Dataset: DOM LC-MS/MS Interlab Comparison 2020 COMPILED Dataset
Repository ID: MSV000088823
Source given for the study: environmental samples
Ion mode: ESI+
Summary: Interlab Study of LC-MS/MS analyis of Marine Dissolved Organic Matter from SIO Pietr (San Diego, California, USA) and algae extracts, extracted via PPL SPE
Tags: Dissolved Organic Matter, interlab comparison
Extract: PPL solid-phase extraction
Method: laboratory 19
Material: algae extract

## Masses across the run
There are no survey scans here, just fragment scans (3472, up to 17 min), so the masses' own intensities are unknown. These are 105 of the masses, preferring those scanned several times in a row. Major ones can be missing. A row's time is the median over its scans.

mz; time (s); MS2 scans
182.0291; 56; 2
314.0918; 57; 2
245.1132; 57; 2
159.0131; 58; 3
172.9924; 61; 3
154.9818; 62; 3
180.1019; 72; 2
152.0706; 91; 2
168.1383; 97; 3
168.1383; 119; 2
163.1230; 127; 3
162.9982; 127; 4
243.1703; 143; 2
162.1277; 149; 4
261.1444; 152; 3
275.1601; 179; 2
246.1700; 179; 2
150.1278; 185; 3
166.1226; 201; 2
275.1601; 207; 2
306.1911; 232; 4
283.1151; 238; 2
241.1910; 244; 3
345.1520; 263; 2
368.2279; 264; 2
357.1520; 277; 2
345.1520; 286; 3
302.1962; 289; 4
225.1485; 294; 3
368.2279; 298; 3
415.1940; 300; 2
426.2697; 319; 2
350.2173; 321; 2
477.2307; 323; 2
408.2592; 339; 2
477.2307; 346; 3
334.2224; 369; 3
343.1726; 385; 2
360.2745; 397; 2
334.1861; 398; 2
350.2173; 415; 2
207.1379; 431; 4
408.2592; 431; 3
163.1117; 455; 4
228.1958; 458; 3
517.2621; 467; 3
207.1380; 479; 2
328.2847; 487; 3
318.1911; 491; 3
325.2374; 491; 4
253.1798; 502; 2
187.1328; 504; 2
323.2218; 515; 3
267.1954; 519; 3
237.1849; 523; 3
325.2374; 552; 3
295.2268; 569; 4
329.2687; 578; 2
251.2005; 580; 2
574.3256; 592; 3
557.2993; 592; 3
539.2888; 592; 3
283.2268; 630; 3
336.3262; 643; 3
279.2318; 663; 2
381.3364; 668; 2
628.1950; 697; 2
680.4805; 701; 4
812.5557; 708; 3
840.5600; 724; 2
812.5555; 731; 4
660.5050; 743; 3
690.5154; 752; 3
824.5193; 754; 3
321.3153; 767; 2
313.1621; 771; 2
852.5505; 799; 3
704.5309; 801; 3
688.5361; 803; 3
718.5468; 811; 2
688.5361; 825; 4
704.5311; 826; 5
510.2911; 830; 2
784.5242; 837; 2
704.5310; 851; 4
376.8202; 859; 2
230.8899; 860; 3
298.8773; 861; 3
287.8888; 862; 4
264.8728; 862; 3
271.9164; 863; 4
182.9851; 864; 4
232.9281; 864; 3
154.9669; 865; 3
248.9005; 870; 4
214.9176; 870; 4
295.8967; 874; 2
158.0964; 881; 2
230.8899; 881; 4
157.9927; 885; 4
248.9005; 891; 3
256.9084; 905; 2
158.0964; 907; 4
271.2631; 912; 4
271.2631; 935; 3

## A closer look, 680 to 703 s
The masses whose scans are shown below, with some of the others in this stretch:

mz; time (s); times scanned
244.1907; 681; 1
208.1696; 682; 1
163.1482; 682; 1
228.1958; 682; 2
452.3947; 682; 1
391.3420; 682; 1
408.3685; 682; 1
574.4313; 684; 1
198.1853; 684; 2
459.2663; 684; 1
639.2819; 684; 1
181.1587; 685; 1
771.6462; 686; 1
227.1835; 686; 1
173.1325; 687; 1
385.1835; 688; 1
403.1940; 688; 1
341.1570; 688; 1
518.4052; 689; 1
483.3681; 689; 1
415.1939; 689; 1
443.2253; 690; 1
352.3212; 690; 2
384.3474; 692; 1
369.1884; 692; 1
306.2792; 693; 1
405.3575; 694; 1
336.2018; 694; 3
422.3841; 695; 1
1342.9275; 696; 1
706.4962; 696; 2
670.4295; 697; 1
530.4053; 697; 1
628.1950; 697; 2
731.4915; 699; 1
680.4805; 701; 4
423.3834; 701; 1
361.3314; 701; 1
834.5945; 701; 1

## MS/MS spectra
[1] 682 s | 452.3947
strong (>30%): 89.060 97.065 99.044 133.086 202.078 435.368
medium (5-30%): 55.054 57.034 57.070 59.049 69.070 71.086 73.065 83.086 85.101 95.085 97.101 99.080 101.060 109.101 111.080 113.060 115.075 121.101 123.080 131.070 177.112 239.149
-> Ion formula probably C24H54NO6+. Estimated probability 0.58.
Ranked candidates for C24H50O6 [M+NH4]+: CCCCCCCCCCCCCCOCCOCCOCCOCCOCCO 20%; something else 80%
Peak assignments: m/z 435.368 C24H51O6+ (NH3 lost); m/z 239.149 C10H23O6+; m/z 131.070 C6H11O3+; m/z 115.075 C6H11O2+; m/z 113.060 C6H9O2+; m/z 111.080 C7H11O+; m/z 109.101 C8H13+; m/z 101.060 C5H9O2+; m/z 99.080 C6H11O+; m/z 99.044 C5H7O2+; m/z 97.101 C7H13+; m/z 97.065 C6H9O+; m/z 95.085 C7H11+; m/z 85.101 C6H13+; m/z 83.086 C6H11+; m/z 73.065 C4H9O+; m/z 71.086 C5H11+; m/z 69.070 C5H9+; m/z 59.049 C3H7O+; m/z 57.070 C4H9+; m/z 57.034 C3H5O+; m/z 55.054 C4H7+

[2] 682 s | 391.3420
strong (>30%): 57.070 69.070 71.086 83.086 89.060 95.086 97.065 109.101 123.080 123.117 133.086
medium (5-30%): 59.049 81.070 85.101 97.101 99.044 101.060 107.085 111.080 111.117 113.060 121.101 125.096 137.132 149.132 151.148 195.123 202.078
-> Ion C22H47O5+, likely [M+H]+ of C22H46O5; structure open. Estimated probability 0.79.
Ranked candidates for C22H46O5 [M+H]+: 2-[2-[2-(2-tetradecoxyethoxy)ethoxy]ethoxy]ethanol, CCCCCCCCCCCCCCOCCOCCOCCOCCO 37%; something else 63%
Peak assignments: m/z 195.123 C8H19O5+ (C14H28 lost); m/z 151.148 C11H19+; m/z 149.132 C11H17+; m/z 137.132 C10H17+; m/z 113.060 C6H9O2+; m/z 111.117 C8H15+; m/z 111.080 C7H11O+; m/z 109.101 C8H13+; m/z 107.085 C8H11+; m/z 101.060 C5H9O2+; m/z 99.044 C5H7O2+; m/z 97.101 C7H13+; m/z 97.065 C6H9O+; m/z 95.086 C7H11+; m/z 85.101 C6H13+; m/z 83.086 C6H11+; m/z 81.070 C6H9+; m/z 71.086 C5H11+; m/z 69.070 C5H9+; m/z 59.049 C3H7O+; m/z 57.070 C4H9+

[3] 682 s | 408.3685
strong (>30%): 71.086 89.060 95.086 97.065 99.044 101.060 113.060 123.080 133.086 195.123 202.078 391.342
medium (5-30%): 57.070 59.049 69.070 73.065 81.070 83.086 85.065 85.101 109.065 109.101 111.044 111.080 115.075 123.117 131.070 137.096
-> Comes out with scan 2, and the two masses fit one molecule, C22H46O5, as [M+H]+ there and [M+NH4]+ here. Tentatively 2-[2-[2-(2-tetradecoxyethoxy)ethoxy]ethoxy]ethanol, CCCCCCCCCCCCCCOCCOCCOCCOCCO or a related isomer (C22H46O5, [M+NH4]+). Estimated probability 0.51.
Ranked candidates for C22H46O5 [M+NH4]+: 2-[2-[2-(2-tetradecoxyethoxy)ethoxy]ethoxy]ethanol, CCCCCCCCCCCCCCOCCOCCOCCOCCO 42%; something else 58%
Peak assignments: m/z 391.342 C22H47O5+ (NH3 lost); m/z 195.123 C8H19O5+; m/z 131.070 C6H11O3+; m/z 115.075 C6H11O2+; m/z 113.060 C6H9O2+; m/z 111.080 C7H11O+; m/z 111.044 C6H7O2+; m/z 109.101 C8H13+; m/z 109.065 C7H9O+; m/z 101.060 C5H9O2+; m/z 99.044 C5H7O2+; m/z 97.065 C6H9O+; m/z 95.086 C7H11+; m/z 85.101 C6H13+; m/z 85.065 C5H9O+; m/z 83.086 C6H11+; m/z 81.070 C6H9+; m/z 73.065 C4H9O+; m/z 71.086 C5H11+; m/z 69.070 C5H9+; m/z 59.049 C3H7O+; m/z 57.070 C4H9+

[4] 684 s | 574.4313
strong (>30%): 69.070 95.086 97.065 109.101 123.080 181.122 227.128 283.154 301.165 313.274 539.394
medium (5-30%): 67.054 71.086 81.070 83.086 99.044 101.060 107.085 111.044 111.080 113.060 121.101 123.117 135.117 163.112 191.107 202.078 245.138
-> Ion formula probably C31H60NO8+.
Peak assignments: m/z 539.394 C31H55O7+ (H2O + NH3 lost); m/z 313.274 C19H37O3+; m/z 301.165 C15H25O6+; m/z 283.154 C15H23O5+; m/z 245.138 C12H21O5+; m/z 227.128 C12H19O4+; m/z 191.107 C12H15O2+; m/z 181.122 C11H17O2+; m/z 163.112 C11H15O+; m/z 135.117 C10H15+; m/z 113.060 C6H9O2+; m/z 111.080 C7H11O+; m/z 111.044 C6H7O2+; m/z 109.101 C8H13+; m/z 107.085 C8H11+; m/z 101.060 C5H9O2+; m/z 99.044 C5H7O2+; m/z 97.065 C6H9O+; m/z 95.086 C7H11+; m/z 83.086 C6H11+; m/z 81.070 C6H9+; m/z 71.086 C5H11+; m/z 69.070 C5H9+; m/z 67.054 C5H7+

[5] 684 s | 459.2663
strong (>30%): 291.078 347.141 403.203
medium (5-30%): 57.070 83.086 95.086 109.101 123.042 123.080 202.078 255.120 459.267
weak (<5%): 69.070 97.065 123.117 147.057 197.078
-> Neutral losses: C4H8 to 403.203. By mass alone: 109.101 C8H13+, 95.086 C7H11+, 83.086 C6H11+, 57.070 C4H9+.

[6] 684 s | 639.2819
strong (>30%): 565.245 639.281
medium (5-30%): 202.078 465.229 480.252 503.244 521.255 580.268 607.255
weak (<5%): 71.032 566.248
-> Ion formula probably C36H39N4O7+. Estimated probability 0.61.
Peak assignments: m/z 639.281 C36H39N4O7+ (precursor); m/z 607.255 C35H35N4O6+ (CH4O lost); m/z 565.245 C33H33N4O5+ (C3H6O2 lost); m/z 503.244 C32H31N4O2+ (C4H8O5 lost); m/z 465.229 C29H29N4O2+ (C7H10O5 lost)

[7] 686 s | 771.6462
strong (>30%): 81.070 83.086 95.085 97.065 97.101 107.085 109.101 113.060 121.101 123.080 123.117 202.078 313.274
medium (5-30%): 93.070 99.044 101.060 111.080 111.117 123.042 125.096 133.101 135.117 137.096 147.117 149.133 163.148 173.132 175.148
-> By mass alone: 173.132 C13H17+, 163.148 C12H19+, 149.133 C11H17+, 147.117 C11H15+, 135.117 C10H15+, 133.101 C10H13+, 113.060 C6H9O2+, 111.117 C8H15+, 111.080 C7H11O+, 109.101 C8H13+, 107.085 C8H11+, 101.060 C5H9O2+, 99.044 C5H7O2+, 97.101 C7H13+, 97.065 C6H9O+, 95.085 C7H11+, 93.070 C7H9+, 83.086 C6H11+, 81.070 C6H9+.

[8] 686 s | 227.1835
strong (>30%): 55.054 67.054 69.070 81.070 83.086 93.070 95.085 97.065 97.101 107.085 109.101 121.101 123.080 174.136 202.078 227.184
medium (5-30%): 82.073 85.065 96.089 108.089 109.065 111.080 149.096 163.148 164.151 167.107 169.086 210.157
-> Composition C13H24NO2+; not identified further. The selected precursor is its M+1 isotope peak. Estimated probability 0.98.

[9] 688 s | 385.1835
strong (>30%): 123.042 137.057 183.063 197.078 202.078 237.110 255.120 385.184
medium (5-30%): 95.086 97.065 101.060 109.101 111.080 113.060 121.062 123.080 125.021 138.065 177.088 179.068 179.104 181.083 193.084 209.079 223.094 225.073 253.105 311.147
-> Ion formula probably C17H30NaO8+. Estimated probability 0.62.
Peak assignments: m/z 385.184 C17H30NaO8+ (precursor); m/z 311.147 C14H24NaO6+ (C3H6O2 lost); m/z 255.120 C11H20NaO5+ (C6H10O3 lost); m/z 253.105 C11H18NaO5+ (C6H12O3 lost); m/z 237.110 C11H18NaO4+ (C6H12O4 lost); m/z 225.073 C9H14NaO5+ (C8H16O3 lost); m/z 223.094 C10H16NaO4+ (C7H14O4 lost); m/z 209.079 C9H14NaO4+ (C8H16O4 lost); m/z 197.078 C8H14NaO4+ (C9H16O4 lost); m/z 193.084 C9H14NaO3+ (C8H16O5 lost); m/z 183.063 C7H12NaO4+; m/z 181.083 C8H14NaO3+; m/z 179.104 C9H16NaO2+; m/z 179.068 C8H12NaO3+; m/z 177.088 C9H14NaO2+; m/z 137.057 C6H10NaO2+; m/z 125.021 C4H6NaO3+; m/z 123.042 C5H8NaO2+; m/z 121.062 C6H10NaO+; m/z 113.060 C6H9O2+; m/z 111.080 C7H11O+; m/z 109.101 C8H13+; m/z 101.060 C5H9O2+; m/z 97.065 C6H9O+; m/z 95.086 C7H11+

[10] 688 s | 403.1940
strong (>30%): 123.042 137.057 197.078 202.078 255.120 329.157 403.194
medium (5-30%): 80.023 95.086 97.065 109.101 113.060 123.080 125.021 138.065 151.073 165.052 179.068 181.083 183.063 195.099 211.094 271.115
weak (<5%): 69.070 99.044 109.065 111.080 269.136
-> Ion formula probably C17H32NaO9+. Estimated probability 0.64.
Peak assignments: m/z 403.194 C17H32NaO9+ (precursor); m/z 329.157 C14H26NaO7+ (C3H6O2 lost); m/z 271.115 C11H20NaO6+ (C6H12O3 lost); m/z 269.136 C12H22NaO5+ (C5H10O4 lost); m/z 255.120 C11H20NaO5+ (C6H12O4 lost); m/z 211.094 C9H16NaO4+ (C8H16O5 lost); m/z 197.078 C8H14NaO4+; m/z 195.099 C9H16NaO3+; m/z 183.063 C7H12NaO4+; m/z 181.083 C8H14NaO3+; m/z 179.068 C8H12NaO3+; m/z 165.052 C7H10NaO3+; m/z 151.073 C7H12NaO2+; m/z 137.057 C6H10NaO2+; m/z 125.021 C4H6NaO3+; m/z 123.042 C5H8NaO2+; m/z 113.060 C6H9O2+; m/z 111.080 C7H11O+; m/z 109.101 C8H13+; m/z 109.065 C7H9O+; m/z 99.044 C5H7O2+; m/z 97.065 C6H9O+; m/z 95.086 C7H11+; m/z 69.070 C5H9+

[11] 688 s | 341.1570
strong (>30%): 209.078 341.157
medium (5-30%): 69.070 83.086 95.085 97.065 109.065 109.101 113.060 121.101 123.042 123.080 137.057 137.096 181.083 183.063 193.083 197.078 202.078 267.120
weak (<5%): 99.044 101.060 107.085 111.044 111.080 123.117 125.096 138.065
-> Ion C15H26NaO7+, likely [M+Na]+ of C15H26O7; structure open. A better scan would help confirm this. Estimated probability 0.72.
Peak assignments: m/z 341.157 C15H26NaO7+ (precursor); m/z 267.120 C12H20NaO5+ (C3H6O2 lost); m/z 209.078 C9H14NaO4+ (C6H12O3 lost); m/z 197.078 C8H14NaO4+ (C7H12O3 lost); m/z 193.083 C9H14NaO3+ (C6H12O4 lost); m/z 183.063 C7H12NaO4+ (C8H14O3 lost); m/z 181.083 C8H14NaO3+ (C7H12O4 lost); m/z 137.057 C6H10NaO2+; m/z 123.042 C5H8NaO2+; m/z 113.060 C6H9O2+; m/z 111.080 C7H11O+; m/z 111.044 C6H7O2+; m/z 109.101 C8H13+; m/z 109.065 C7H9O+; m/z 107.085 C8H11+; m/z 101.060 C5H9O2+; m/z 99.044 C5H7O2+; m/z 97.065 C6H9O+; m/z 95.085 C7H11+; m/z 83.086 C6H11+; m/z 69.070 C5H9+

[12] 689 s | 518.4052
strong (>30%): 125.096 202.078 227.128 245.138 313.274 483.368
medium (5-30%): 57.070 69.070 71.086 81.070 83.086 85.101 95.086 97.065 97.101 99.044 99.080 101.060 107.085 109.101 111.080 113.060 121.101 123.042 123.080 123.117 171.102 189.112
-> Ion formula probably C28H56NO7+. Estimated probability 0.63.
Peak assignments: m/z 483.368 C28H51O6+ (H2O + NH3 lost); m/z 313.274 C19H37O3+; m/z 245.138 C12H21O5+; m/z 227.128 C12H19O4+; m/z 189.112 C9H17O4+; m/z 171.102 C9H15O3+; m/z 113.060 C6H9O2+; m/z 111.080 C7H11O+; m/z 109.101 C8H13+; m/z 107.085 C8H11+; m/z 101.060 C5H9O2+; m/z 99.080 C6H11O+; m/z 99.044 C5H7O2+; m/z 97.101 C7H13+; m/z 97.065 C6H9O+; m/z 95.086 C7H11+; m/z 85.101 C6H13+; m/z 83.086 C6H11+; m/z 81.070 C6H9+; m/z 71.086 C5H11+; m/z 69.070 C5H9+; m/z 57.070 C4H9+

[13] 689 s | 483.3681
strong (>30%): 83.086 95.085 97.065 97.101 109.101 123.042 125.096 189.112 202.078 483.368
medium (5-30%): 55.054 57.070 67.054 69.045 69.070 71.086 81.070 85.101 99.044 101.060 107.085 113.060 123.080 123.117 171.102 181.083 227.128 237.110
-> By mass alone: 171.102 C9H15O3+, 113.060 C6H9O2+, 109.101 C8H13+, 107.085 C8H11+, 101.060 C5H9O2+, 99.044 C5H7O2+, 97.101 C7H13+, 97.065 C6H9O+, 95.085 C7H11+, 85.101 C6H13+, 83.086 C6H11+, 81.070 C6H9+, 71.086 C5H11+, 69.070 C5H9+, 69.045 C3H5N2+, 67.054 C5H7+, 57.070 C4H9+, 55.054 C4H7+.

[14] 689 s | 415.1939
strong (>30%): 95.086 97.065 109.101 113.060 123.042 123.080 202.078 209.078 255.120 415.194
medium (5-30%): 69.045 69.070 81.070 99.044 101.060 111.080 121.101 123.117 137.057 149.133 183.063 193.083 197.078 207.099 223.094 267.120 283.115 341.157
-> Ion C18H32NaO9+, likely [M+Na]+ of C18H32O9; structure open. Estimated probability 0.78.
Peak assignments: m/z 415.194 C18H32NaO9+ (precursor); m/z 341.157 C15H26NaO7+ (C3H6O2 lost); m/z 283.115 C12H20NaO6+ (C6H12O3 lost); m/z 267.120 C12H20NaO5+ (C6H12O4 lost); m/z 255.120 C11H20NaO5+ (C7H12O4 lost); m/z 223.094 C10H16NaO4+ (C8H16O5 lost); m/z 209.078 C9H14NaO4+; m/z 207.099 C10H16NaO3+; m/z 197.078 C8H14NaO4+; m/z 193.083 C9H14NaO3+; m/z 183.063 C7H12NaO4+; m/z 149.133 C11H17+; m/z 137.057 C6H10NaO2+; m/z 123.042 C5H8NaO2+; m/z 113.060 C6H9O2+; m/z 111.080 C7H11O+; m/z 109.101 C8H13+; m/z 101.060 C5H9O2+; m/z 99.044 C5H7O2+; m/z 97.065 C6H9O+; m/z 95.086 C7H11+; m/z 81.070 C6H9+; m/z 69.070 C5H9+

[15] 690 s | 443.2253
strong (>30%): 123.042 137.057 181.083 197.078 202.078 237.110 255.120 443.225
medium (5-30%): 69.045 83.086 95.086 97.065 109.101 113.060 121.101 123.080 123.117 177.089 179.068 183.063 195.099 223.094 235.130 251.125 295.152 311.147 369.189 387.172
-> Ion C20H36NaO9+, likely [M+Na]+ of C20H36O9; structure open. Estimated probability 0.72.
Peak assignments: m/z 443.225 C20H36NaO9+ (precursor); m/z 369.189 C17H30NaO7+ (C3H6O2 lost); m/z 311.147 C14H24NaO6+ (C6H12O3 lost); m/z 295.152 C14H24NaO5+ (C6H12O4 lost); m/z 255.120 C11H20NaO5+ (C9H16O4 lost); m/z 251.125 C12H20NaO4+ (C8H16O5 lost); m/z 237.110 C11H18NaO4+; m/z 235.130 C12H20NaO3+; m/z 223.094 C10H16NaO4+; m/z 197.078 C8H14NaO4+; m/z 195.099 C9H16NaO3+; m/z 183.063 C7H12NaO4+; m/z 181.083 C8H14NaO3+; m/z 179.068 C8H12NaO3+; m/z 177.089 C9H14NaO2+; m/z 137.057 C6H10NaO2+; m/z 123.042 C5H8NaO2+; m/z 113.060 C6H9O2+; m/z 109.101 C8H13+; m/z 97.065 C6H9O+; m/z 95.086 C7H11+; m/z 83.086 C6H11+

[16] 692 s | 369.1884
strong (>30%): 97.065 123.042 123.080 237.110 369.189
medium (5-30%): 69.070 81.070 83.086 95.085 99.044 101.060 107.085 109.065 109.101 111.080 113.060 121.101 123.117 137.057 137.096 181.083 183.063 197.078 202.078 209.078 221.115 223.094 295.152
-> Ion C17H30NaO7+, likely [M+Na]+ of C17H30O7; structure open. Estimated probability 0.81.
Peak assignments: m/z 369.189 C17H30NaO7+ (precursor); m/z 295.152 C14H24NaO5+ (C3H6O2 lost); m/z 237.110 C11H18NaO4+ (C6H12O3 lost); m/z 223.094 C10H16NaO4+ (C7H14O3 lost); m/z 221.115 C11H18NaO3+ (C6H12O4 lost); m/z 209.078 C9H14NaO4+ (C8H16O3 lost); m/z 197.078 C8H14NaO4+ (C9H16O3 lost); m/z 183.063 C7H12NaO4+ (C10H18O3 lost); m/z 181.083 C8H14NaO3+ (C9H16O4 lost); m/z 137.057 C6H10NaO2+; m/z 123.042 C5H8NaO2+; m/z 113.060 C6H9O2+; m/z 111.080 C7H11O+; m/z 109.101 C8H13+; m/z 109.065 C7H9O+; m/z 107.085 C8H11+; m/z 101.060 C5H9O2+; m/z 99.044 C5H7O2+; m/z 97.065 C6H9O+; m/z 95.085 C7H11+; m/z 83.086 C6H11+; m/z 81.070 C6H9+; m/z 69.070 C5H9+

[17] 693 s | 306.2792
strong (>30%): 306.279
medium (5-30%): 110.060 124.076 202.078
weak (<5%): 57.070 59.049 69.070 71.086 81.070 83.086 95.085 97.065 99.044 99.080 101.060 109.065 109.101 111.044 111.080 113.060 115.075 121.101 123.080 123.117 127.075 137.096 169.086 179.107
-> [M+H]+ of C20H35NO; probably 4-(tetradecylamino)phenol, CCCCCCCCCCCCCCNc1ccc(O)cc1 or a near isomer. Estimated probability 0.78.
Ranked candidates for C20H35NO [M+H]+: 4-(tetradecylamino)phenol, CCCCCCCCCCCCCCNc1ccc(O)cc1 20%; 4-(12-methyltridecylamino)phenol, CC(C)CCCCCCCCCCCNc1ccc(O)cc1 5%; CCCCCCCCCCCCCNc1ccc(OC)cc1 3%; something else 72%
Peak assignments: m/z 306.279 C20H36NO+ (precursor); m/z 124.076 C7H10NO+ (C13H26 lost); m/z 111.080 C7H11O+ (C13H25N lost); m/z 110.060 C6H8NO+ (C14H28 lost); m/z 109.101 C8H13+ (C12H23NO lost); m/z 109.065 C7H9O+ (C13H27N lost); m/z 99.080 C6H11O+; m/z 97.065 C6H9O+; m/z 95.085 C7H11+; m/z 83.086 C6H11+; m/z 81.070 C6H9+; m/z 71.086 C5H11+; m/z 69.070 C5H9+; m/z 59.049 C3H7O+; m/z 57.070 C4H9+

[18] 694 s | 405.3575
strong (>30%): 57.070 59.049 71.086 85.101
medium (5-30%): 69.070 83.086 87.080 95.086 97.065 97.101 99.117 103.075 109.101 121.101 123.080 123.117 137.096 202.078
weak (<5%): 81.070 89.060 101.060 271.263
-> Ion formula probably C23H49O5+. Estimated probability 0.65.
Peak assignments: m/z 271.263 C17H35O2+ (C6H14O3 lost); m/z 109.101 C8H13+; m/z 103.075 C5H11O2+; m/z 101.060 C5H9O2+; m/z 99.117 C7H15+; m/z 97.101 C7H13+; m/z 97.065 C6H9O+; m/z 95.086 C7H11+; m/z 87.080 C5H11O+; m/z 85.101 C6H13+; m/z 83.086 C6H11+; m/z 81.070 C6H9+; m/z 71.086 C5H11+; m/z 69.070 C5H9+; m/z 59.049 C3H7O+; m/z 57.070 C4H9+

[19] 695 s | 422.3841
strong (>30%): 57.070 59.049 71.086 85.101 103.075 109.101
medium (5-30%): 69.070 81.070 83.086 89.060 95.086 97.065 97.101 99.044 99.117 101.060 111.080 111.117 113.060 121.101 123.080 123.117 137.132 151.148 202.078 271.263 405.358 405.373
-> Ion formula probably C23H52NO5+. Estimated probability 0.77.
Peak assignments: m/z 405.358 C23H49O5+ (NH3 lost); m/z 151.148 C11H19+; m/z 137.132 C10H17+; m/z 113.060 C6H9O2+; m/z 111.117 C8H15+; m/z 111.080 C7H11O+; m/z 109.101 C8H13+; m/z 103.075 C5H11O2+; m/z 101.060 C5H9O2+; m/z 99.117 C7H15+; m/z 99.044 C5H7O2+; m/z 97.101 C7H13+; m/z 97.065 C6H9O+; m/z 95.086 C7H11+; m/z 85.101 C6H13+; m/z 83.086 C6H11+; m/z 81.070 C6H9+; m/z 71.086 C5H11+; m/z 69.070 C5H9+; m/z 59.049 C3H7O+; m/z 57.070 C4H9+

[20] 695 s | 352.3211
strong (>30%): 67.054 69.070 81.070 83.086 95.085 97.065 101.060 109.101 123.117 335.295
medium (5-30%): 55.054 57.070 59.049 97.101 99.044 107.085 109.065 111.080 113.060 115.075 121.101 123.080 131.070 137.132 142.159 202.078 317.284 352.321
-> Ion C22H42NO2+, likely [M+NH4]+ of C22H38O2; structure open. Estimated probability 0.88. Likely class: Fatty Acyls.
Peak assignments: m/z 352.321 C22H42NO2+ (precursor); m/z 335.295 C22H39O2+ (NH3 lost); m/z 317.284 C22H37O+ (H2O + NH3 lost); m/z 137.132 C10H17+; m/z 115.075 C6H11O2+; m/z 113.060 C6H9O2+; m/z 111.080 C7H11O+; m/z 109.101 C8H13+; m/z 109.065 C7H9O+; m/z 107.085 C8H11+; m/z 101.060 C5H9O2+; m/z 99.044 C5H7O2+; m/z 97.101 C7H13+; m/z 97.065 C6H9O+; m/z 95.085 C7H11+; m/z 83.086 C6H11+; m/z 81.070 C6H9+; m/z 69.070 C5H9+; m/z 67.054 C5H7+; m/z 59.049 C3H7O+; m/z 57.070 C4H9+; m/z 55.054 C4H7+

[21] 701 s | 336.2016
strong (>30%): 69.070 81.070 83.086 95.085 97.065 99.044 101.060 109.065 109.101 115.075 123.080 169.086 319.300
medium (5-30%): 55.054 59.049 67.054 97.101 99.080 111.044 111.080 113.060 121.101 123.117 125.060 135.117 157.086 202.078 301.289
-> Ion C15H30NO7+, likely [M+NH4]+ of C15H26O7; structure open. Estimated probability 0.84.
Peak assignments: m/z 169.086 C9H13O3+; m/z 157.086 C8H13O3+ (C7H17NO4 lost); m/z 135.117 C10H15+; m/z 125.060 C7H9O2+; m/z 115.075 C6H11O2+; m/z 113.060 C6H9O2+; m/z 111.080 C7H11O+; m/z 111.044 C6H7O2+; m/z 109.101 C8H13+; m/z 109.065 C7H9O+; m/z 101.060 C5H9O2+; m/z 99.080 C6H11O+; m/z 99.044 C5H7O2+; m/z 97.101 C7H13+; m/z 97.065 C6H9O+; m/z 95.085 C7H11+; m/z 83.086 C6H11+; m/z 81.070 C6H9+; m/z 69.070 C5H9+; m/z 67.054 C5H7+; m/z 59.049 C3H7O+; m/z 55.054 C4H7+

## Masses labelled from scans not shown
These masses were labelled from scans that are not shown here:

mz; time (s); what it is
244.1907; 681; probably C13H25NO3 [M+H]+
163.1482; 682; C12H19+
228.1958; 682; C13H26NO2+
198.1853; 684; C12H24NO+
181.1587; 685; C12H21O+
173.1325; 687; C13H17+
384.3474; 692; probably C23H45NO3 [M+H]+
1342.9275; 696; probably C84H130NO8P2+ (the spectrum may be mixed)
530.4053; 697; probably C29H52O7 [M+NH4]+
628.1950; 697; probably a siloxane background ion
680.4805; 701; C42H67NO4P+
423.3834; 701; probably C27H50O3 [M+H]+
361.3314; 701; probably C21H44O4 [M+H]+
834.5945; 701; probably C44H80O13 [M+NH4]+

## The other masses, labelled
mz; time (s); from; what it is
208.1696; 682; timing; probably [M+H-2H2O]+ of the molecule that gives 244.1907 (C13H25NO3)
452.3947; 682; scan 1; tentatively C24H54NO6+, in a PEG-type series, so probably a contaminant
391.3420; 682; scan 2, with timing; probably [M+H]+ of the molecule that gives 408.3685 (C22H46O5), usually a lab contaminant
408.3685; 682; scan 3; tentatively 2-[2-[2-(2-tetradecoxyethoxy)ethoxy]ethoxy]ethanol or an isomer, C22H46O5 [M+NH4]+, usually a lab contaminant
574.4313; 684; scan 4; tentatively C31H60NO8+
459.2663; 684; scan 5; unknown
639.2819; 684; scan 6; tentatively C36H39N4O7+
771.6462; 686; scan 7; unknown
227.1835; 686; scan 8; perhaps an isotope peak of C13H24NO2+
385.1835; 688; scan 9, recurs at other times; tentatively C17H30NaO8+ (perhaps background, or a peak's tail)
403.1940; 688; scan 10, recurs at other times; tentatively C17H32NaO9+ (perhaps background, or a peak's tail)
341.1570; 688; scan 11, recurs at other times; probably C15H26O7 [M+Na]+ (perhaps background, or a peak's tail)
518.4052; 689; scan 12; tentatively C28H56NO7+
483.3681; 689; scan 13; unknown
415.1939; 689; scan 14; probably C18H32O9 [M+Na]+
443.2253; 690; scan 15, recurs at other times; probably C20H36O9 [M+Na]+ (perhaps background, or a peak's tail)
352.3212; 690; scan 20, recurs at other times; probably C22H38O2 [M+NH4]+ (perhaps background, or a peak's tail)
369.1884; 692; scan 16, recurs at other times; probably C17H30O7 [M+Na]+ (perhaps background, or a peak's tail)
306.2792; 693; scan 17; likely 4-(tetradecylamino)phenol or an isomer, C20H35NO [M+H]+
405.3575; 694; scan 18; tentatively C23H49O5+
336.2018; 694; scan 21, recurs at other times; probably C15H26O7 [M+NH4]+ (perhaps background, or a peak's tail)
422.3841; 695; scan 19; tentatively C23H52NO5+
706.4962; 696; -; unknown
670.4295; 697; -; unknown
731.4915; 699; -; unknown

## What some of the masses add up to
- At 681 s, 2 masses probably come from one molecule, C13H25NO3: 244.1907 [M+H]+ and 208.1696 [M+H-2H2O]+.
- At 682 s, 2 masses probably come from one molecule, tentatively 2-[2-[2-(2-tetradecoxyethoxy)ethoxy]ethoxy]ethanol or an isomer (C22H46O5), usually a lab contaminant: 408.3685 [M+NH4]+ and 391.3420 [M+H]+.